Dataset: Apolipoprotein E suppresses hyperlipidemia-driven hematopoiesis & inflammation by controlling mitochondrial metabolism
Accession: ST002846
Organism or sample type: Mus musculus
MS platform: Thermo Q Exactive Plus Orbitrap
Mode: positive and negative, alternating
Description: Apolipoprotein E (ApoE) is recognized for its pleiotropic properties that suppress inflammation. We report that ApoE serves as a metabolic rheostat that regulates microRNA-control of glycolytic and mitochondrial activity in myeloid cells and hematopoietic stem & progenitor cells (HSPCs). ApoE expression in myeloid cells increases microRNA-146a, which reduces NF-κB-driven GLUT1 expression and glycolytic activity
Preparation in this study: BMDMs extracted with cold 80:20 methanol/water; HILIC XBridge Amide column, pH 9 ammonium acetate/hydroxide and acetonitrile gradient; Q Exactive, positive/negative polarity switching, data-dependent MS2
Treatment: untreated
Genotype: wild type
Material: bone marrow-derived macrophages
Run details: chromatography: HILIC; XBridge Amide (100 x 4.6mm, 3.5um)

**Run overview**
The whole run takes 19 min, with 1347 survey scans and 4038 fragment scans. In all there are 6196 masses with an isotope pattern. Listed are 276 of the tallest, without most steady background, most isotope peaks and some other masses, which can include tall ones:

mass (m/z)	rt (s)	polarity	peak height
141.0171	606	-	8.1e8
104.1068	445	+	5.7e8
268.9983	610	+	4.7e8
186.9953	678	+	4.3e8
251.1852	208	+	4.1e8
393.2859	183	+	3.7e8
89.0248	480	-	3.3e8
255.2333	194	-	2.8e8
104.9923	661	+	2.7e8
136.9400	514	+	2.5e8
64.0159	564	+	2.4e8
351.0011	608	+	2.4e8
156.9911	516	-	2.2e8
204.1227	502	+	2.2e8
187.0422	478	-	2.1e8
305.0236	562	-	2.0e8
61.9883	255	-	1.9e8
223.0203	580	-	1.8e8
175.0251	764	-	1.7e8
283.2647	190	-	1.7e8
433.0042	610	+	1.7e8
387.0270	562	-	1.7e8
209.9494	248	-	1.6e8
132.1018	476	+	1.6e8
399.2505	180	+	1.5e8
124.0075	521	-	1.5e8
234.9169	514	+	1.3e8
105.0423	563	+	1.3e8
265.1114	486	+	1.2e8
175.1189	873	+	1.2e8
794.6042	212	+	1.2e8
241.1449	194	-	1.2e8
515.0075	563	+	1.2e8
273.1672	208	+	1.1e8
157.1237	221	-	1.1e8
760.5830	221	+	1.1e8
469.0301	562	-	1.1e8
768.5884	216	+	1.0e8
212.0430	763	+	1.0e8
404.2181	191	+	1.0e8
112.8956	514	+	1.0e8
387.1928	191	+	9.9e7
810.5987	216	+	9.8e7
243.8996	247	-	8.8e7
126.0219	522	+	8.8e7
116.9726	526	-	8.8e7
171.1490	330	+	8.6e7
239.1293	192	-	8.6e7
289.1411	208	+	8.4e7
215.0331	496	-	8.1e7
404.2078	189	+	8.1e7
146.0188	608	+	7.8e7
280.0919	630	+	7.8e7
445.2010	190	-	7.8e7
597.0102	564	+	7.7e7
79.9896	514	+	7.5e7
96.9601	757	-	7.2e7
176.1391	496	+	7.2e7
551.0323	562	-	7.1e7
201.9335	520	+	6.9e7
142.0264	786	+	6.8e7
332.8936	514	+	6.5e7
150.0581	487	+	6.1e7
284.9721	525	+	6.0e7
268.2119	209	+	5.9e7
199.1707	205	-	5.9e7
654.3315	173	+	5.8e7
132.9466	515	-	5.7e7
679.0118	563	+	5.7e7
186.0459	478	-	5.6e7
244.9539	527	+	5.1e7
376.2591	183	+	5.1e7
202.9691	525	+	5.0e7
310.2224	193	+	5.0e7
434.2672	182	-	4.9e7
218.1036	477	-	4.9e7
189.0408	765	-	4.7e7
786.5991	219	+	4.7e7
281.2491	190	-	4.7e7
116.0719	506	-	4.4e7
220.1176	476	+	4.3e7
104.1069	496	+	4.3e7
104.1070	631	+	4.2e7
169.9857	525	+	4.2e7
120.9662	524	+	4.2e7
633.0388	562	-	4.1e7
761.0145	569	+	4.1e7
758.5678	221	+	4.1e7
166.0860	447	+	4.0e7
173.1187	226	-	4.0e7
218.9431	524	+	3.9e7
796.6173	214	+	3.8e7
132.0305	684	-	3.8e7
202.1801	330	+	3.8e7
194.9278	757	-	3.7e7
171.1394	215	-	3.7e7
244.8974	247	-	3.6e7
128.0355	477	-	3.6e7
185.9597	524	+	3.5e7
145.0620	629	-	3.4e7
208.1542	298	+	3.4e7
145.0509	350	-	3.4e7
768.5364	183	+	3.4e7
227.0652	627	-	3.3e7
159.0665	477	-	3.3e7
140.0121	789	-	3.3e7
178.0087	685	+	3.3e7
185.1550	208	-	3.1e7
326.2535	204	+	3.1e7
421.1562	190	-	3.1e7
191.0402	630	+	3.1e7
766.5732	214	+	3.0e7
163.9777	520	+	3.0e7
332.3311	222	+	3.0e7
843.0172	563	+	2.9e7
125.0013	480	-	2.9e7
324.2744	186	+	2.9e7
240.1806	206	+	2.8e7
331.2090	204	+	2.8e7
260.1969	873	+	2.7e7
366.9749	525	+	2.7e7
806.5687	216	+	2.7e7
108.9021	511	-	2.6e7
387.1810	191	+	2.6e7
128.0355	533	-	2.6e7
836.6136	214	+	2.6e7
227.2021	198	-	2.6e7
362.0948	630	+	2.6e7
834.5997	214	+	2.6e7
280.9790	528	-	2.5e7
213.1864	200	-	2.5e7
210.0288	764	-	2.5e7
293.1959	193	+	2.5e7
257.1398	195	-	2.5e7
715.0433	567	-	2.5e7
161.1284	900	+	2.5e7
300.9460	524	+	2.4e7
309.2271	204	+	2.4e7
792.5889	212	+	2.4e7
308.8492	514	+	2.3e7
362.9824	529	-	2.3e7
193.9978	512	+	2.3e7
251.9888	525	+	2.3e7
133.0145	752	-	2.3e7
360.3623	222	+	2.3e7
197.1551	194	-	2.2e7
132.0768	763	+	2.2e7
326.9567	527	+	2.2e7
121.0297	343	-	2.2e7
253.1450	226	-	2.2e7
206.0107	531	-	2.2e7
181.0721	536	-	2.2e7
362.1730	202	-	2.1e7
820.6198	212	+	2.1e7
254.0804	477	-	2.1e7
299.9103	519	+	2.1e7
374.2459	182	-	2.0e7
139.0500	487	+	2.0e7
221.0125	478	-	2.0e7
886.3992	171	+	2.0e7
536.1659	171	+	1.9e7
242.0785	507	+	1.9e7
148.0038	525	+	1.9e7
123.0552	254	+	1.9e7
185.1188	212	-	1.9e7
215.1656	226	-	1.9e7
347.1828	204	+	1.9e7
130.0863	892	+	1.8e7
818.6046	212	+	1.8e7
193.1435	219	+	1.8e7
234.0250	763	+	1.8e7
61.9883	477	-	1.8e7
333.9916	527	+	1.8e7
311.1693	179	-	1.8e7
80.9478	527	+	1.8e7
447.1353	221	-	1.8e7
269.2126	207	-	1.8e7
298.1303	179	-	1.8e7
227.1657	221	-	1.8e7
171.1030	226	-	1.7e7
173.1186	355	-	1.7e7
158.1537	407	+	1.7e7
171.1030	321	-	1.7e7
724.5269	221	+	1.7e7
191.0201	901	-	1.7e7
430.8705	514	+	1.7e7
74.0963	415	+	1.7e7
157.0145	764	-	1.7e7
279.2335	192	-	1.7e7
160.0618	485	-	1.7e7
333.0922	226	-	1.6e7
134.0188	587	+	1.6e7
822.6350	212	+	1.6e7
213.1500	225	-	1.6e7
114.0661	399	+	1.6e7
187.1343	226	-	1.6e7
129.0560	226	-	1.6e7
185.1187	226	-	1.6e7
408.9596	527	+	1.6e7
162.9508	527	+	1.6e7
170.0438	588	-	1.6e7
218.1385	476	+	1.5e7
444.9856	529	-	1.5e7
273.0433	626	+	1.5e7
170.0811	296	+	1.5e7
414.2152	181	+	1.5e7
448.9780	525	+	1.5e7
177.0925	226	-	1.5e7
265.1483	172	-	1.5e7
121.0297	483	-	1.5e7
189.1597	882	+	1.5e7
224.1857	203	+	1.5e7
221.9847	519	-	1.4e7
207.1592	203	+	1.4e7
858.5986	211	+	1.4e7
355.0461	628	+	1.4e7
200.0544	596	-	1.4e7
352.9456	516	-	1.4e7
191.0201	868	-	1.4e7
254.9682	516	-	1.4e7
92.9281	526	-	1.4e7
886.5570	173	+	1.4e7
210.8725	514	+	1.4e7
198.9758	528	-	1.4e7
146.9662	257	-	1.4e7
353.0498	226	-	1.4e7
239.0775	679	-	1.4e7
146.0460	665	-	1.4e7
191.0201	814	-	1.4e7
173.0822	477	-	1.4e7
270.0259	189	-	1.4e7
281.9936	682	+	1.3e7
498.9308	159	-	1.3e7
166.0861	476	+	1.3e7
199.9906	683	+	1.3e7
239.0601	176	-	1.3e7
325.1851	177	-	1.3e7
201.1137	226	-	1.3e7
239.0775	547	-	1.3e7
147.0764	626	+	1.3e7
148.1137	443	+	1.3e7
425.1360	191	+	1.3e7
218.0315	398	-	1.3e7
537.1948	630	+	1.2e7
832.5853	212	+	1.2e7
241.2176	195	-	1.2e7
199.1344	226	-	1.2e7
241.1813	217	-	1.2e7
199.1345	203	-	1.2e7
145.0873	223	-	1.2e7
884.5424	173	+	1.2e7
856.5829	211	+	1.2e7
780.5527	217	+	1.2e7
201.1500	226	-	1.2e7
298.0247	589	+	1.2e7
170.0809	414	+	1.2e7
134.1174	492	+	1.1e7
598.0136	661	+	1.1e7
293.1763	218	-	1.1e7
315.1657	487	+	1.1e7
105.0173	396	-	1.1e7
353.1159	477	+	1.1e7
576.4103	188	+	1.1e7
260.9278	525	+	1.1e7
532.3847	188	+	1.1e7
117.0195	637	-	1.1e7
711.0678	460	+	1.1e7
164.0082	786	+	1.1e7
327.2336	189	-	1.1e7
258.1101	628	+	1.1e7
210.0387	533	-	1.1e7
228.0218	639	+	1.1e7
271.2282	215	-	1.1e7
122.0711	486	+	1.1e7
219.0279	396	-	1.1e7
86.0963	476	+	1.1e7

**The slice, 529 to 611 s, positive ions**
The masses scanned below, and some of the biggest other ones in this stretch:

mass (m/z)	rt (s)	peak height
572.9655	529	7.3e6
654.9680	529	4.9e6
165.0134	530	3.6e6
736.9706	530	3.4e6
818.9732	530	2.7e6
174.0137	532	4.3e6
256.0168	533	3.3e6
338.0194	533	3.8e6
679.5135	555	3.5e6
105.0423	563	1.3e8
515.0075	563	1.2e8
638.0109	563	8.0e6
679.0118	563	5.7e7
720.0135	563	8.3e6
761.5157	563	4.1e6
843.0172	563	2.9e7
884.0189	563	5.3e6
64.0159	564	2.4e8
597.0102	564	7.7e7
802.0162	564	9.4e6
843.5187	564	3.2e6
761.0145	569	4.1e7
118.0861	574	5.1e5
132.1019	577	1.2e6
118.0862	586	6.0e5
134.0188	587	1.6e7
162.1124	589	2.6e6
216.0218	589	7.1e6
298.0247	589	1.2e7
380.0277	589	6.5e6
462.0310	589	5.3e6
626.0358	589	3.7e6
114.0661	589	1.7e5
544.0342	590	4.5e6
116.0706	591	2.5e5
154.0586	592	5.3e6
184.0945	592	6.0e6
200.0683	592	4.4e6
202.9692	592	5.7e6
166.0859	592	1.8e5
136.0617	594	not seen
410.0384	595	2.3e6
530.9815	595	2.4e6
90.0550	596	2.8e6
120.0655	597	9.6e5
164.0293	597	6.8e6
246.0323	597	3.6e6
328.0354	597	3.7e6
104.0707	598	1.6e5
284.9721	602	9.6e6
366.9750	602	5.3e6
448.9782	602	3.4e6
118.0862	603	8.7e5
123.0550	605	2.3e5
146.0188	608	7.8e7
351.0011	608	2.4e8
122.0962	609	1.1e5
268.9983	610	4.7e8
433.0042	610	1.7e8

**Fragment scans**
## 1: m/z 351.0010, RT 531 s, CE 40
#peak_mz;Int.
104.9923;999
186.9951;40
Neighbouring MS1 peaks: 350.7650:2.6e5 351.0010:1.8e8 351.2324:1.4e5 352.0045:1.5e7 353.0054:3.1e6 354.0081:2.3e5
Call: Likely salt cluster ion: C8H12O8Na5+.

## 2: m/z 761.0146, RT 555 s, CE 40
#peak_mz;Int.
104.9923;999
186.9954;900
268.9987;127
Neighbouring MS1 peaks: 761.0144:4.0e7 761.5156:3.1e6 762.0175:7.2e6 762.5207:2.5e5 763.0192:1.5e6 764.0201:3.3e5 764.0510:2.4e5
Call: Likely salt cluster ion: C18H27O18Na10+.

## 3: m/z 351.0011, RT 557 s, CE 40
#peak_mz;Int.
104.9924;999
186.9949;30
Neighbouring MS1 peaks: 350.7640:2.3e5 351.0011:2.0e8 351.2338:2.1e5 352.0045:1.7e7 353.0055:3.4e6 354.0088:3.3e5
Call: Likely salt cluster ion: C8H12O8Na5+.

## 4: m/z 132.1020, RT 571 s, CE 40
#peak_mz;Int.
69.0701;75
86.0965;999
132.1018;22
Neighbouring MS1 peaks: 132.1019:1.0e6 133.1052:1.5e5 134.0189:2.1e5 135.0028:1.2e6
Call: Likely formula C6H13NO2 ([M+H]+, ion C6H14NO2+). Likely class: Carboxylic acids and derivatives.
Fragment ions: 69.0701 C5H9+ (loss of CH5NO2); 86.0965 C5H12N+ (loss of CH2O2); 132.1018 C6H14NO2+ (precursor)
Ranked candidates for C6H13NO2 [M+H]+: Leucine, CC(C)CC(N)C(=O)O 0.27; Isoleucine, CCC(C)C(N)C(=O)O 0.07; Norleucine, CCCCC(N)C(=O)O 0.03; not listed 0.63

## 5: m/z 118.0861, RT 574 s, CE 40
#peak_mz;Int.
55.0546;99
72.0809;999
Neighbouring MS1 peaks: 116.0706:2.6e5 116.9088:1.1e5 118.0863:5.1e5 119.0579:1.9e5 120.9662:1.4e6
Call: Composition C5H12NO2+; not identified further. Likely class: Carboxylic acids and derivatives.
Fragment ions: 55.0546 C4H7+ (loss of CH5NO2); 72.0809 C4H10N+ (loss of CH2O2)

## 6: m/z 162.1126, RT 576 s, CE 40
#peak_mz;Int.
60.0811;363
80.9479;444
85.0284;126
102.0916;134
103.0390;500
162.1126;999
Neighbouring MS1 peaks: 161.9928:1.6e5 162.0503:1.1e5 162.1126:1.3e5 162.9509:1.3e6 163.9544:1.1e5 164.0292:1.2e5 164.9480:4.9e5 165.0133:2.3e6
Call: Composition C7H16NO3+; not identified further.
Fragment ions: 60.0811 C3H10N+; 85.0284 C4H5O2+; 102.0916 C5H12NO+ (loss of C2H4O2); 103.0390 C4H7O3+ (loss of C3H9N); 162.1126 C7H16NO3+ (precursor)

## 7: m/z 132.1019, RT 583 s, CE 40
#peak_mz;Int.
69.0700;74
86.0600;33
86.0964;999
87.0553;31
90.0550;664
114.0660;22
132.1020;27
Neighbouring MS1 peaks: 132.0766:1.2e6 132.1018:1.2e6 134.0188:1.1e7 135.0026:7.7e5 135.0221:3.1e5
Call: Likely formula C6H13NO2 ([M+H]+, ion C6H14NO2+). Likely class: Carboxylic acids and derivatives.
Fragment ions: 69.0700 C5H9+ (loss of CH5NO2); 86.0964 C5H12N+ (loss of CH2O2); 90.0550 C3H8NO2+ (loss of C3H6); 132.1020 C6H14NO2+ (precursor)
Ranked candidates for C6H13NO2 [M+H]+: Leucine, CC(C)CC(N)C(=O)O 0.28; Isoleucine, CCC(C)C(N)C(=O)O 0.06; not listed 0.66

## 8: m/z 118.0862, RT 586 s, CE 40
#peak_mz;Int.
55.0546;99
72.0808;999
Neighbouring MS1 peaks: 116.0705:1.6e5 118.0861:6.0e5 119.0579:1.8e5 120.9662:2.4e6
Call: Composition C5H12NO2+; not identified further. Likely class: Carboxylic acids and derivatives.
Fragment ions: 55.0546 C4H7+ (loss of CH5NO2); 72.0808 C4H10N+ (loss of CH2O2)

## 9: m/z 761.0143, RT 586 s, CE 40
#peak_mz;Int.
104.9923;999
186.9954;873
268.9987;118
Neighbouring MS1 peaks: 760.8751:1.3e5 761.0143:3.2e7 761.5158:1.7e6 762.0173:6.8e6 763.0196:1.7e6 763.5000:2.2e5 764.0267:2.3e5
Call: Likely salt cluster ion: C18H27O18Na10+.

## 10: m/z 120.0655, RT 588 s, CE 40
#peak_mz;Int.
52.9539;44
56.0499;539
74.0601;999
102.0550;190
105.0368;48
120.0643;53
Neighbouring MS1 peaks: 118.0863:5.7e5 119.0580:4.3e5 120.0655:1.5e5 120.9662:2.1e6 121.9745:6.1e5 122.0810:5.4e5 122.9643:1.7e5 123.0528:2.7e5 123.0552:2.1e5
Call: Likely formula C4H9NO3 ([M+H]+, ion C4H10NO3+). Likely class: Carboxylic acids and derivatives.
Fragment ions: 56.0499 C3H6N+ (loss of CH2O2 + H2O); 74.0601 C3H8NO+ (loss of CH2O2); 102.0550 C4H8NO2+ (loss of H2O); 120.0643 C4H10NO3+ (precursor)

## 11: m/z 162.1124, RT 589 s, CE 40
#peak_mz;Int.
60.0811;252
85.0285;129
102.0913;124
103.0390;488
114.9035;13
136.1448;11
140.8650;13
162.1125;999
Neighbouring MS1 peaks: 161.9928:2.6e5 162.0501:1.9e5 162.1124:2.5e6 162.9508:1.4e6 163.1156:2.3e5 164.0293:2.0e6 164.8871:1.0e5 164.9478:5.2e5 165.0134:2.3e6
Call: Composition C7H16NO3+; not identified further.
Fragment ions: 60.0811 C3H10N+; 85.0285 C4H5O2+; 102.0913 C5H12NO+ (loss of C2H4O2); 103.0390 C4H7O3+ (loss of C3H9N); 162.1125 C7H16NO3+ (precursor)

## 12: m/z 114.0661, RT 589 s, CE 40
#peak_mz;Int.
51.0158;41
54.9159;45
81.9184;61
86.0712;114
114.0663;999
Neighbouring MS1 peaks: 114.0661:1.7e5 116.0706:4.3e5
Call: Likely formula C4H7N3O ([M+H]+, ion C4H8N3O+).

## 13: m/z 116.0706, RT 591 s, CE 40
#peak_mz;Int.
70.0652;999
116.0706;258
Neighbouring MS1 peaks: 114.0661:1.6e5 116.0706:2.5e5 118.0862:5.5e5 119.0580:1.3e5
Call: Likely formula C5H9NO2 ([M+H]+, ion C5H10NO2+). Likely class: Carboxylic acids and derivatives.
Fragment ions: 70.0652 C4H8N+ (loss of CH2O2); 116.0706 C5H10NO2+ (precursor)
Ranked candidates for C5H9NO2 [M+H]+: Proline, O=C(O)C1CCCN1 0.34; not listed 0.66

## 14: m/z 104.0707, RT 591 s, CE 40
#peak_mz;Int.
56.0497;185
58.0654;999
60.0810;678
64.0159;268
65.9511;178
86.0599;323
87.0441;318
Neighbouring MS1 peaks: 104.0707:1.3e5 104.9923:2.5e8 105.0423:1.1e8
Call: Likely formula C4H9NO2 ([M+H]+, ion C4H10NO2+).
Fragment ions: 56.0497 C3H6N+ (loss of CH4O2); 58.0654 C3H8N+ (loss of CH2O2); 60.0810 C3H10N+ (loss of CO2); 86.0599 C4H8NO+ (loss of H2O); 87.0441 C4H7O2+ (loss of NH3)

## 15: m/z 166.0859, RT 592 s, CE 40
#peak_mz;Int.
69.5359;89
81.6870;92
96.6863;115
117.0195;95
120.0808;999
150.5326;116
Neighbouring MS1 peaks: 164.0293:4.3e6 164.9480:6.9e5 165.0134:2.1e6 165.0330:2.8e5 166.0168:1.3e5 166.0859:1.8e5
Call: Likely formula C9H11NO2 ([M+H]+, ion C9H12NO2+). This scan alone may not settle the call.
Fragment ions: 120.0808 C8H10N+ (loss of CH2O2)
Ranked candidates for C9H11NO2 [M+H]+: Phenylalanine, NC(Cc1ccccc1)C(=O)O 0.10; not listed 0.90

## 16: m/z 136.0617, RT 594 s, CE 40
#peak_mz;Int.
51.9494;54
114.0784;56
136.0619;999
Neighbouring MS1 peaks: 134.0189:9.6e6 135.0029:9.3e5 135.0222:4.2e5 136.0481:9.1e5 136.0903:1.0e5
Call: Best ion formula, uncertain: C5H6N5+. Possibly formed in the source.

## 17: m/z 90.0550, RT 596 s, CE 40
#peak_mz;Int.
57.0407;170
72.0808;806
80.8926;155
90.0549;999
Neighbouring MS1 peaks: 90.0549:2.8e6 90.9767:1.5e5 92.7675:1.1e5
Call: Composition C3H8NO2+; not identified further. Possibly formed in the source.

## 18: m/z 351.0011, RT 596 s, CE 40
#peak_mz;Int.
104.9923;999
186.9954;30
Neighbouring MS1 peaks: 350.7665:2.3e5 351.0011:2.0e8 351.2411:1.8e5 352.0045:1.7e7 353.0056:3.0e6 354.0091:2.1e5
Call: Likely salt cluster ion: C8H12O8Na5+.

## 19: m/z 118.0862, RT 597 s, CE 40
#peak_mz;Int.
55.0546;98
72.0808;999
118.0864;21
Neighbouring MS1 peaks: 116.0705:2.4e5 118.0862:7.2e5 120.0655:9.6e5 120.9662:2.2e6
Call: Composition C5H12NO2+; not identified further. Likely class: Carboxylic acids and derivatives.
Fragment ions: 55.0546 C4H7+ (loss of CH5NO2); 72.0808 C4H10N+ (loss of CH2O2); 118.0864 C5H12NO2+ (precursor)

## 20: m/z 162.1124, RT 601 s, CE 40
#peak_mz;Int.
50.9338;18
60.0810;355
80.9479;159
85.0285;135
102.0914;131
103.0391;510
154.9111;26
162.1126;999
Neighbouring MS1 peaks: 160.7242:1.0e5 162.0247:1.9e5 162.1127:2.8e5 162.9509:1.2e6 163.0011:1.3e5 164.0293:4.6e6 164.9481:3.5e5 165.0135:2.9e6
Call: Composition C7H16NO3+; not identified further.
Fragment ions: 60.0810 C3H10N+; 85.0285 C4H5O2+; 102.0914 C5H12NO+ (loss of C2H4O2); 103.0391 C4H7O3+ (loss of C3H9N); 162.1126 C7H16NO3+ (precursor)

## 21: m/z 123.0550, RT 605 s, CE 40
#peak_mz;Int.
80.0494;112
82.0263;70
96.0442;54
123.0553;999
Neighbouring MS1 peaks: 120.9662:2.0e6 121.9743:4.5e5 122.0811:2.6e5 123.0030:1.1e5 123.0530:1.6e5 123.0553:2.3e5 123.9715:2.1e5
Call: Composition C6H7N2O+; not identified further.
Fragment ions: 80.0494 C5H6N+ (loss of HNCO); 96.0442 C5H6NO+ (loss of HCN); 123.0553 C6H7N2O+ (precursor)

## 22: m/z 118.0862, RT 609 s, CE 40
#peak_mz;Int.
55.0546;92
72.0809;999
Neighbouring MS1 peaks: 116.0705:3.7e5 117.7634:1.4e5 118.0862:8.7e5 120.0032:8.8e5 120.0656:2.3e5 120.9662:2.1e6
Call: Composition C5H12NO2+; not identified further. Likely class: Carboxylic acids and derivatives.
Fragment ions: 55.0546 C4H7+ (loss of CH5NO2); 72.0809 C4H10N+ (loss of CH2O2)

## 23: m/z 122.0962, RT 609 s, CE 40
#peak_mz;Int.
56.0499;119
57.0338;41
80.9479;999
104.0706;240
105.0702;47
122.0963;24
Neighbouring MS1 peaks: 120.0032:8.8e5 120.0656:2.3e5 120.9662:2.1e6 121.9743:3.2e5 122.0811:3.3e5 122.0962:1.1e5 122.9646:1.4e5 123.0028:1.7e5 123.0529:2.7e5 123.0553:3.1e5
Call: Best ion formula, uncertain: C8H12N+. The call may need more than this one scan. Much of the strong signal is not assigned to this ion. The spectrum may be mixed.

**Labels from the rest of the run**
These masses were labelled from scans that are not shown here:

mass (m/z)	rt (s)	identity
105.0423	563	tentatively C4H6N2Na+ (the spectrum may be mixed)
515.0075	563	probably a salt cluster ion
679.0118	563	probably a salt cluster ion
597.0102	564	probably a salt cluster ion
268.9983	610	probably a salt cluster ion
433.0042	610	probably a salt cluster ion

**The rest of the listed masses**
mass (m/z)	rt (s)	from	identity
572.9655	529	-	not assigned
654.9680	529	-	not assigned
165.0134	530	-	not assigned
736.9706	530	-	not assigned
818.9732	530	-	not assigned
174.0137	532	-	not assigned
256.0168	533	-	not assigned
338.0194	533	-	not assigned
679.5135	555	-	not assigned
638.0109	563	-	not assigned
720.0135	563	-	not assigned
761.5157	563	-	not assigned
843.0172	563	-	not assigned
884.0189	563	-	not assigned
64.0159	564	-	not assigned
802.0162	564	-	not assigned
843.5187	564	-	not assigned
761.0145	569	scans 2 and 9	probably a salt cluster ion
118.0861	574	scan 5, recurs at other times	C5H12NO2+ (perhaps background, or a peak's tail)
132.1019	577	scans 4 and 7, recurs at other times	probably C6H13NO2 [M+H]+ (perhaps background, or a peak's tail)
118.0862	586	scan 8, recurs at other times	C5H12NO2+ (perhaps background, or a peak's tail)
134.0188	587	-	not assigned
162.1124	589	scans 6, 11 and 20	C7H16NO3+, which with 184.0945 and 200.0683 fits [M+H]+ of C7H15NO3
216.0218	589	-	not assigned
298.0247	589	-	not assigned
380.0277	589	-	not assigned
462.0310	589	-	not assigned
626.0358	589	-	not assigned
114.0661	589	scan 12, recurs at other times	probably C4H7N3O [M+H]+ (perhaps background, or a peak's tail)
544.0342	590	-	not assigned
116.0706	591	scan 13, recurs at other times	probably C5H9NO2 [M+H]+ (perhaps background, or a peak's tail)
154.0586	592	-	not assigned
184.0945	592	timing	probably [M+Na]+ of the molecule that gives 162.1124 (C7H15NO3)
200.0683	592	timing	probably [M+K]+ of the molecule that gives 162.1124 (C7H15NO3)
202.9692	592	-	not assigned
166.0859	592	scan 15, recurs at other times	probably C9H11NO2 [M+H]+ (perhaps background, or a peak's tail)
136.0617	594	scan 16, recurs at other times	tentatively C5H6N5+ (not in the survey scan, so doubtful) (perhaps background, or a peak's tail)
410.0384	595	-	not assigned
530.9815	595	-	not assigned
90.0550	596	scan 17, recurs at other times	probably C3H8NO2+ (perhaps background, or a peak's tail)
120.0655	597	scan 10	probably C4H9NO3 [M+H]+
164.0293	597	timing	probably [M+2Na-H]+ of the molecule that gives 120.0655 (C4H9NO3)
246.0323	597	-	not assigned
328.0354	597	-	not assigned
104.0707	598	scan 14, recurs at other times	probably C4H9NO2 [M+H]+ (perhaps background, or a peak's tail)
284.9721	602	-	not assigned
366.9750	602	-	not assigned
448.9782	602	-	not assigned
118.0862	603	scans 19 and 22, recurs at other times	C5H12NO2+ (perhaps background, or a peak's tail)
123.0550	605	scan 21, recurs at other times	C6H7N2O+ (perhaps background, or a peak's tail)
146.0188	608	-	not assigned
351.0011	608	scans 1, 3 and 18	probably a salt cluster ion
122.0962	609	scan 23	tentatively C8H12N+ (the spectrum may be mixed)

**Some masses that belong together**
- At 589 s, 3 masses probably come from one molecule, C7H15NO3: 162.1124 [M+H]+, 184.0945 [M+Na]+ and 200.0683 [M+K]+.
- At 597 s, 2 masses probably come from one molecule, C4H9NO3: 120.0655 [M+H]+ and 164.0293 [M+2Na-H]+.